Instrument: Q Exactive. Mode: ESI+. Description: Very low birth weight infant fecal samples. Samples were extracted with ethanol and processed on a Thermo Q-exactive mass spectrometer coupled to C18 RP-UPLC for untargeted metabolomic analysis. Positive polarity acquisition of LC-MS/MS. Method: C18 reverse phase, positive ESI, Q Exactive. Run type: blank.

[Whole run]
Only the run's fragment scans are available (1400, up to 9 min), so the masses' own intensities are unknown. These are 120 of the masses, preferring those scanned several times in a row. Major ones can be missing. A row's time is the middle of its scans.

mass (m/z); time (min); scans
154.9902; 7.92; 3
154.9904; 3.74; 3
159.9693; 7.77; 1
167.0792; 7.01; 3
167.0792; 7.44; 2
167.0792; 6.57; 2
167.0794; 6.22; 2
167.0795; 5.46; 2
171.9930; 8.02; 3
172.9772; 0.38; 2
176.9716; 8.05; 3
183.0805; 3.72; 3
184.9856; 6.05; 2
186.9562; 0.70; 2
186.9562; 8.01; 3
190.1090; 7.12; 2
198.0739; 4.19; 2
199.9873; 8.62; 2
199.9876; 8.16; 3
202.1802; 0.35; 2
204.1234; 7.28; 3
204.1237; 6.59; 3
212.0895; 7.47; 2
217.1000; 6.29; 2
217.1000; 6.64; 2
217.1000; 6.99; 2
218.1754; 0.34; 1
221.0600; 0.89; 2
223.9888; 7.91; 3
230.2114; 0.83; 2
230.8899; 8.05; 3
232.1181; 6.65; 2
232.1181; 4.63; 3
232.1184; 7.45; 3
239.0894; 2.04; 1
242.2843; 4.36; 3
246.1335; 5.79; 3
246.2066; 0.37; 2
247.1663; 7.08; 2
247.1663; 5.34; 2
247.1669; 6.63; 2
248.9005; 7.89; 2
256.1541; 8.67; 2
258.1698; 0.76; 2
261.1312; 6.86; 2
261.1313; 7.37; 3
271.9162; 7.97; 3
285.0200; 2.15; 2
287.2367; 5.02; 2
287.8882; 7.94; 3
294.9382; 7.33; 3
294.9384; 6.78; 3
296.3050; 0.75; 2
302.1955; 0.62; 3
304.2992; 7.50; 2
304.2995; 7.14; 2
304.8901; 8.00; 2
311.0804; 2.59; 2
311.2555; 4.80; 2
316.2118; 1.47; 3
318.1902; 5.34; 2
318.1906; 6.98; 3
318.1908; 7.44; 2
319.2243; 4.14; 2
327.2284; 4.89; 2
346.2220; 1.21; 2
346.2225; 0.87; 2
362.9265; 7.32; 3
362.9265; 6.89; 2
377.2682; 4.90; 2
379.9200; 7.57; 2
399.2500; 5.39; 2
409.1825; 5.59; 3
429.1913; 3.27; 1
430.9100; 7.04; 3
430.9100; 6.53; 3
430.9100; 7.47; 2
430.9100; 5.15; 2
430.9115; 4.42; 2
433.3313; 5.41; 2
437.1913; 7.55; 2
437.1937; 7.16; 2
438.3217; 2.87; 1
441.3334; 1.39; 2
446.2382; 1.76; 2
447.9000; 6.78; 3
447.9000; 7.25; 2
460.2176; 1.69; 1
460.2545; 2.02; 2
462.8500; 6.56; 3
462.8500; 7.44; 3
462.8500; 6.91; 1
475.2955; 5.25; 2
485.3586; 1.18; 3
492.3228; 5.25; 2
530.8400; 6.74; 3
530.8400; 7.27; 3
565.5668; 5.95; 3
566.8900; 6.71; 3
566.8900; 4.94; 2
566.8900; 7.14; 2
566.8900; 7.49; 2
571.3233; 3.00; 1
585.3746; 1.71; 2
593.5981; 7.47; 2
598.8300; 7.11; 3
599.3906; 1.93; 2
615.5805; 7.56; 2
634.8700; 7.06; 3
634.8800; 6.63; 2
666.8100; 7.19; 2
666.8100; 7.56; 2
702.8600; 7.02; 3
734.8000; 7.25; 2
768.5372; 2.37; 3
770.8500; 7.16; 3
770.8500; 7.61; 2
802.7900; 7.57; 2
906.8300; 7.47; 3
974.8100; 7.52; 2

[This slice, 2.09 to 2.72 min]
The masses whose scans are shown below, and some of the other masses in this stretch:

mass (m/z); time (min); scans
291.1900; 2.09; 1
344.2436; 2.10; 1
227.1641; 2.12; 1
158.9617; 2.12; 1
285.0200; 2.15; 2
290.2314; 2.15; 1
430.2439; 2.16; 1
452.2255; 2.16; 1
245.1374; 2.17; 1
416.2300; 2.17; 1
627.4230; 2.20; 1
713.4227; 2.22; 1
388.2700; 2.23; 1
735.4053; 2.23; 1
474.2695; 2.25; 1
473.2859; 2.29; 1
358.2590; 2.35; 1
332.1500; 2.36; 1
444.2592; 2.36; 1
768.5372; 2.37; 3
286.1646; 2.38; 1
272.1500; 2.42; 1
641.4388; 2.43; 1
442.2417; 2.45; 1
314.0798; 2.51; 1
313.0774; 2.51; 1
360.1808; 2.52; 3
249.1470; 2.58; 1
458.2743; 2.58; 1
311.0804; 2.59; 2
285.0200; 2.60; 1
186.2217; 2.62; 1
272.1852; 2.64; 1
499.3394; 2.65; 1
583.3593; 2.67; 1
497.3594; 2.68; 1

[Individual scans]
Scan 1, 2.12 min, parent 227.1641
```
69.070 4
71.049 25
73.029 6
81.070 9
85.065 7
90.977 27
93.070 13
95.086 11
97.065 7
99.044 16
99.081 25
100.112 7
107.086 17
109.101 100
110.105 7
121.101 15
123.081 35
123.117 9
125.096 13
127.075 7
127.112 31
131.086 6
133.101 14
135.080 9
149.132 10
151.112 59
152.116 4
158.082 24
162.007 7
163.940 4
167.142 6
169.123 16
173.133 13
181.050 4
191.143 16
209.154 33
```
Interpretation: The ion is C13H23O3+. (p = 1.00).
Peak formulas, by exact mass:
209.154 C13H21O2+ (loss of H2O)
191.143 C13H19O+ (loss of 2 H2O)
173.133 C13H17+ (loss of 3 H2O)
169.123 C10H17O2+ (loss of C3H6O)
167.142 C11H19O+ (loss of C2H4O2)
151.112 C10H15O+ (loss of C3H8O2)
149.132 C11H17+ (loss of C2H6O3)
133.101 C10H13+
131.086 C10H11+
127.112 C8H15O+ (loss of C5H8O2)
127.075 C7H11O2+ (loss of C6H12O)
125.096 C8H13O+ (loss of C5H10O2)
123.117 C9H15+ (loss of C4H8O3)
123.081 C8H11O+ (loss of C5H12O2)
121.101 C9H13+ (loss of C4H10O3)
109.101 C8H13+ (loss of C5H10O3)
107.086 C8H11+ (loss of C5H12O3)
99.081 C6H11O+ (loss of C7H12O2)
99.044 C5H7O2+ (loss of C8H16O)
97.065 C6H9O+ (loss of C7H14O2)
95.086 C7H11+ (loss of C6H12O3)
93.070 C7H9+ (loss of C6H14O3)
85.065 C5H9O+ (loss of C8H14O2)
81.070 C6H9+ (loss of C7H14O3)
73.029 C3H5O2+ (loss of C10H18O)
71.049 C4H7O+ (loss of C9H16O2)
69.070 C5H9+ (loss of C8H14O3)

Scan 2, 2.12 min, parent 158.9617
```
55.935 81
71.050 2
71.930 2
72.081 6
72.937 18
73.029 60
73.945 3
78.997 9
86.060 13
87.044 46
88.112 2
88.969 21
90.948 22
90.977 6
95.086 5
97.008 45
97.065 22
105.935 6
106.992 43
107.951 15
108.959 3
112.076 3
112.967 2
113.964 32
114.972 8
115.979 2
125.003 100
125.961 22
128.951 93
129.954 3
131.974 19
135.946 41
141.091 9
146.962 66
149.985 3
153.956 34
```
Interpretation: Likely salt cluster ion. (p = 0.80)

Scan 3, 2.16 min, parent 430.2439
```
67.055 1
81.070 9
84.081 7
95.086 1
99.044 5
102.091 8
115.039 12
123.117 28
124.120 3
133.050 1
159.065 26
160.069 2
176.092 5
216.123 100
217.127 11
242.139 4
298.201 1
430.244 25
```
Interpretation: [M+H]+ of C21H35NO8, probably COC(=O)CCC(=O)OCCN1C(C)(C)CC(OC(=O)CCC(=O)OC)CC1(C)C. (p = 0.78). Likely class: Carboxylic acids and derivatives.
Candidates for C21H35NO8 [M+H]+, with the chance of each:
COC(=O)CCC(=O)OCCN1C(C)(C)CC(OC(=O)CCC(=O)OC)CC1(C)C, p=0.78
not listed, p=0.22
Peak formulas, by exact mass:
430.244 precursor
242.139 C12H20NO4+ (loss of C9H16O4)
216.123 C10H18NO4+
176.092 C7H14NO4+
159.065 C7H11O4+
123.117 C9H15+
115.039 C5H7O3+
102.091 C5H12NO+
99.044 C5H7O2+
84.081 C5H10N+ tetrahydropyridinium (piperidine type)
81.070 C6H9+

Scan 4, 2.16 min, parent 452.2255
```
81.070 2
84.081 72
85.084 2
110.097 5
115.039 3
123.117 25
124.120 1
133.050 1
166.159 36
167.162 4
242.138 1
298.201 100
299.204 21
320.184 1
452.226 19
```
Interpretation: Elutes with scan 3, and the two masses fit one molecule, C21H35NO8, as [M+H]+ there and [M+Na]+ here. Tentatively COC(=O)CCC(=O)OCCN1C(C)(C)CC(OC(=O)CCC(=O)OC)CC1(C)C (C21H35NO8, [M+Na]+). (p = 0.52).
Candidates for C21H35NO8 [M+Na]+, with the chance of each:
COC(=O)CCC(=O)OCCN1C(C)(C)CC(OC(=O)CCC(=O)OC)CC1(C)C, p=0.52
not listed, p=0.48
Peak formulas, by exact mass:
452.226 precursor
166.159 C11H20N+
123.117 C9H15+
110.097 C7H12N+
84.081 C5H10N+

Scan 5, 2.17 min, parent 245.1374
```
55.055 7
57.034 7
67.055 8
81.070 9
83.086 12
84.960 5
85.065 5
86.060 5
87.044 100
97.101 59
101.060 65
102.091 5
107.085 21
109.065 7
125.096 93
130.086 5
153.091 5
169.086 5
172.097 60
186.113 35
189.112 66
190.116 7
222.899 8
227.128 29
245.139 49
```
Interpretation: Best ion formula, uncertain: C12H21O5+. Another ion of the same compound would help confirm this. (p = 0.70).
Peak formulas, by exact mass:
245.139 precursor
227.128 C12H19O4+ (loss of H2O)
189.112 C9H17O4+ (loss of C3H4O)
169.086 C9H13O3+ (loss of C3H8O2)
153.091 C9H13O2+ (loss of C3H8O3)
125.096 C8H13O+ (loss of C4H8O4)
109.065 C7H9O+ (loss of C5H12O4)
107.085 C8H11+ (loss of C4H10O5)
101.060 C5H9O2+ (loss of C7H12O3)
97.101 C7H13+ (loss of C5H8O5)
87.044 C4H7O2+ (loss of C8H14O3)
85.065 C5H9O+ (loss of C7H12O4)
83.086 C6H11+ (loss of C6H10O5)
81.070 C6H9+ (loss of C6H12O5)
67.055 C5H7+ (loss of C7H14O5)
57.034 C3H5O+ (loss of C9H16O4)
55.055 C4H7+ (loss of C8H14O5)

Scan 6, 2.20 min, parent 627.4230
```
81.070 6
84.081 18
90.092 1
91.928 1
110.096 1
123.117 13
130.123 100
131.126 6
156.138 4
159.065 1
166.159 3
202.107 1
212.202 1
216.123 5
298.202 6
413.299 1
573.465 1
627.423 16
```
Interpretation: Best ion formula, uncertain: C33H59N2O9+. (p = 0.66).
Peak formulas, by exact mass:
627.423 precursor
298.202 C16H28NO4+
216.123 C10H18NO4+
156.138 C9H18NO+
130.123 C7H16NO+
123.117 C9H15+
84.081 C5H10N+
81.070 C6H9+

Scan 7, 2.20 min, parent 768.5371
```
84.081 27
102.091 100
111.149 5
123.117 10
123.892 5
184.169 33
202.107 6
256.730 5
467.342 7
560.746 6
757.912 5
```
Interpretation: Fragments with one fitting formula: 123.117 C9H15+, 84.081 C5H10N+.

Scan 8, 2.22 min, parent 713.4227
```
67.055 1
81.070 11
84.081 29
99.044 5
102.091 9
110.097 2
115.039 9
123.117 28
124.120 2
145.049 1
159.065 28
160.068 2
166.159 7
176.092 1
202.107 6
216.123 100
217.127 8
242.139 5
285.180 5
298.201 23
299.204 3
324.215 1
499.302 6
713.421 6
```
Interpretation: Best ion formula, uncertain: C36H61N2O12+. (p = 0.67).
Peak formulas, by exact mass:
713.421 precursor
499.302 C25H43N2O8+
298.201 C16H28NO4+
285.180 C14H25N2O4+
242.139 C12H20NO4+
216.123 C10H18NO4+
202.107 C9H16NO4+
166.159 C11H20N+
159.065 C7H11O4+
123.117 C9H15+
115.039 C5H7O3+
102.091 C5H12NO+
99.044 C5H7O2+
84.081 C5H10N+
81.070 C6H9+

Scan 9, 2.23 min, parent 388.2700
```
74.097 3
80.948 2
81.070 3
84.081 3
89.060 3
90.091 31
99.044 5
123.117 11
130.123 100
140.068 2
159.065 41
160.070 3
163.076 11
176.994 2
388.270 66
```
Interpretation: Ranked ion formulas (unconfirmed): C20H38NO6+ 0.65. Assuming C20H38NO6+: assigned ions: 163.076 C10H11O2+, 159.065 C7H11O4+, 130.123 C7H16NO+, 123.117 C9H15+, 99.044 C5H7O2+, 90.091 C4H12NO+.

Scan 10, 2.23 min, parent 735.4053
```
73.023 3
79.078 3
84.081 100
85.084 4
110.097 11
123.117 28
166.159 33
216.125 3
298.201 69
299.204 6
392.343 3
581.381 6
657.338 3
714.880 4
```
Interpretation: Fragments with one fitting formula: 166.159 C11H20N+, 123.117 C9H15+, 110.097 C7H12N+, 84.081 C5H10N+.

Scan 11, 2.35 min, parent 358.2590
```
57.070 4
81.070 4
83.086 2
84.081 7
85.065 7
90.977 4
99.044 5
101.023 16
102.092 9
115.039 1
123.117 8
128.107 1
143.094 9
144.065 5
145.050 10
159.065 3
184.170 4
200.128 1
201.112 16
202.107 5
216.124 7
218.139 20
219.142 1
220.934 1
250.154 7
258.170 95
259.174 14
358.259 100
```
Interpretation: C19H36NO5+; most likely C19H35NO5 as [M+H]+. No structure assigned. (p = 0.98).
Candidates for C19H35NO5 [M+H]+, with the chance of each:
CCCCOC(=O)CCC(=O)OCCN1C(C)(C)CC(O)CC1(C)C (in silico), p=0.20
CC(C)COC(=O)CCC(=O)OCCN1C(C)(C)CC(O)CC1(C)C (in silico), p=0.03
not listed, p=0.77
Peak formulas, by exact mass:
358.259 precursor
258.170 C13H24NO4+ (loss of C6H12O)
218.139 C10H20NO4+ (loss of C9H16O)
216.124 C10H18NO4+ (loss of C9H18O)
202.107 C9H16NO4+ (loss of C10H20O)
201.112 C10H17O4+ (loss of C9H19NO)
145.050 C6H9O4+
144.065 C6H10NO3+
123.117 C9H15+
102.092 C5H12NO+
101.023 C4H5O3+
99.044 C5H7O2+
85.065 C5H9O+
84.081 C5H10N+
81.070 C6H9+
57.070 C4H9+

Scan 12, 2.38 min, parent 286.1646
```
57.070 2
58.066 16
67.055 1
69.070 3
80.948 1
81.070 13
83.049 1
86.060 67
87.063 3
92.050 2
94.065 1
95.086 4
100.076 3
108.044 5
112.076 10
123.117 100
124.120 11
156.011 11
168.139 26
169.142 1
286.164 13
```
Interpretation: C14H24NO5+; most likely C14H23NO5 as [M+H]+. No structure assigned. (p = 0.97).
Candidates for C14H23NO5 [M+H]+, with the chance of each:
CC1(C)CC(OC(=O)CCC(=O)O)CC(C)(C)N1C=O (in silico), p=0.21
not listed, p=0.79
Peak formulas, by exact mass:
286.164 precursor
168.139 C10H18NO+ (loss of C4H6O4)
123.117 C9H15+ (loss of C5H9NO5)
112.076 C6H10NO+ (loss of C8H14O4)
108.044 C6H6NO+ (loss of C8H18O4)
95.086 C7H11+ (loss of C7H13NO5)
86.060 C4H8NO+
81.070 C6H9+
58.066 C3H8N+

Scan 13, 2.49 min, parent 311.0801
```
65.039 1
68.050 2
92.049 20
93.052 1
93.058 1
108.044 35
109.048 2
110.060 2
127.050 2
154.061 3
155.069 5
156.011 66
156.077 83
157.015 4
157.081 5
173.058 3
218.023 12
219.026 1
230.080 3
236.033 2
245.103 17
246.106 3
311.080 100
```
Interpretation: Level 2: Sulfadimethoxine | C12H14N4O4S | [M+H]+ | COc1cc(NS(=O)(=O)c2ccc(N)cc2)nc(OC)n1 The isomer Sulfadoxine (COc1ncnc(NS(=O)(=O)c2ccc(N)cc2)c1OC) fits about as well.
Peak formulas, by exact mass:
311.080 precursor
245.103 C12H13N4O2+ (loss of H2O2S)
218.023 C6H8N3O4S+ (loss of C6H7N)
156.077 C6H10N3O2+ (loss of C6H5NO2S)
156.011 C6H6NO2S+ (loss of C6H9N3O2)
154.061 C6H8N3O2+ (loss of C6H7NO2S)
127.050 C5H7N2O2+ (loss of C7H8N2O2S)
110.060 C6H8NO+
108.044 C6H6NO+
92.049 C6H6N+
65.039 C5H5+

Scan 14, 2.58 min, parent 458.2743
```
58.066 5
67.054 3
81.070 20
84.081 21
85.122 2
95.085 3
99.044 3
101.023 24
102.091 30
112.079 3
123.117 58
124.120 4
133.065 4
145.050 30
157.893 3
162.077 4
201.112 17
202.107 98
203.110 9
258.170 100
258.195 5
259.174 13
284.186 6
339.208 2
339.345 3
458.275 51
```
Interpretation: Ranked ion formulas (unconfirmed): C23H40NO8+ 0.44. Fragments with one fitting formula: 123.117 C9H15+, 101.023 C4H5O3+, 84.081 C5H10N+, 81.070 C6H9+, 58.066 C3H8N+.

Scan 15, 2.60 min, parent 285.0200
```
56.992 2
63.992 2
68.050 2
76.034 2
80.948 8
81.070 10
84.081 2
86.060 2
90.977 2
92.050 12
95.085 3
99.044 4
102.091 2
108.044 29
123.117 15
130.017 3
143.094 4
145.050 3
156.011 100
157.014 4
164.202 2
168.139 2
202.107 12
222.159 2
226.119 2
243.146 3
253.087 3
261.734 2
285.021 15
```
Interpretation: C10H10ClN4O2S+; most likely C10H9ClN4O2S as [M+H]+. No structure assigned. (p = 0.97). Likely class: Benzene and substituted derivatives.
Candidates for C10H9ClN4O2S [M+H]+, with the chance of each:
Sulfachloropyridazine, Nc1ccc(S(=O)(=O)Nc2ccc(Cl)nn2)cc1, p=0.36
Sulfaclozine, Nc1ccc(S(=O)(=O)Nc2cncc(Cl)n2)cc1, p=0.16
not listed, p=0.48
Peak formulas, by exact mass:
285.021 precursor
156.011 C6H6NO2S+ (loss of C4H4ClN3)
108.044 C6H6NO+ (loss of C4H4ClN3OS)
92.050 C6H6N+ (loss of C4H4ClN3O2S)
81.070 C6H9+

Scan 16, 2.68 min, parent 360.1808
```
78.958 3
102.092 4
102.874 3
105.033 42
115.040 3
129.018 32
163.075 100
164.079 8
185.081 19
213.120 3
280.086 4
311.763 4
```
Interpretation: C20H26NO5+; most likely C20H22O5 as [M+NH4]+. No structure assigned. (p = 0.92).
Peak formulas, by exact mass:
185.081 C9H13O4+ (loss of C11H13NO)
163.075 C10H11O2+ (loss of C10H15NO3)
129.018 C5H5O4+
105.033 C7H5O+

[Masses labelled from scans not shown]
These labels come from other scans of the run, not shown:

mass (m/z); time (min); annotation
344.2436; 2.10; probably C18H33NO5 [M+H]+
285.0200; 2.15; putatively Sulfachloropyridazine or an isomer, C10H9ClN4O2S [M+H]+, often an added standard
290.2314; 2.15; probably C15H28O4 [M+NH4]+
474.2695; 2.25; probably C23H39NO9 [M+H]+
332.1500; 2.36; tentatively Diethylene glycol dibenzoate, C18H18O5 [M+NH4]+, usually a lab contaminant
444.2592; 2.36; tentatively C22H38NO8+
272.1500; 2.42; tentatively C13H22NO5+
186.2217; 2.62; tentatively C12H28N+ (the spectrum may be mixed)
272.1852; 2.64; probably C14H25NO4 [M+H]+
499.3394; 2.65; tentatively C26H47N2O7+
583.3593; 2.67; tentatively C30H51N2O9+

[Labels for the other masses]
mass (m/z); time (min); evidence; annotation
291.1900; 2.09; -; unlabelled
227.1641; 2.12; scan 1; C13H23O3+
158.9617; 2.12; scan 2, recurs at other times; probably a salt cluster ion (perhaps background, or a peak's tail)
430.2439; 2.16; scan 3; likely COC(=O)CCC(=O)OCCN1C(C)(C)CC(OC(=O)CCC(=O)OC)CC1(C)C, C21H35NO8 [M+H]+, usually a lab contaminant
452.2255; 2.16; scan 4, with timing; probably [M+Na]+ of the molecule that gives 430.2439 (C21H35NO8), usually a lab contaminant
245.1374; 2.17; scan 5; tentatively C12H21O5+
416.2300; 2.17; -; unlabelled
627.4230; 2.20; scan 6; tentatively C33H59N2O9+
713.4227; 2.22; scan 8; tentatively C36H61N2O12+
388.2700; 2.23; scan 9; unlabelled
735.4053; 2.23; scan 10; unlabelled
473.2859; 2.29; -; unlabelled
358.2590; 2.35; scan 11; probably C19H35NO5 [M+H]+
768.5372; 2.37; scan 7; unlabelled
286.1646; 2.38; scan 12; probably C14H23NO5 [M+H]+
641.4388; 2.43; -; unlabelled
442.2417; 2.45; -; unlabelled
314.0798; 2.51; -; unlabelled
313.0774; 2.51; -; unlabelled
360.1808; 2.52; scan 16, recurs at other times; probably C20H22O5 [M+NH4]+ (perhaps background, or a peak's tail)
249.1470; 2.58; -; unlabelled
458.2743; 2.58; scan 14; unlabelled
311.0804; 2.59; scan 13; putatively Sulfadimethoxine or an isomer, C12H14N4O4S [M+H]+, often an added standard
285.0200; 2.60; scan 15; probably C10H9ClN4O2S [M+H]+
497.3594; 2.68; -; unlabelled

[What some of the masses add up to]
- At 2.16 min, 2 masses probably come from one molecule, likely COC(=O)CCC(=O)OCCN1C(C)(C)CC(OC(=O)CCC(=O)OC)CC1(C)C (C21H35NO8), usually a lab contaminant: 430.2439 [M+H]+ and 452.2255 [M+Na]+.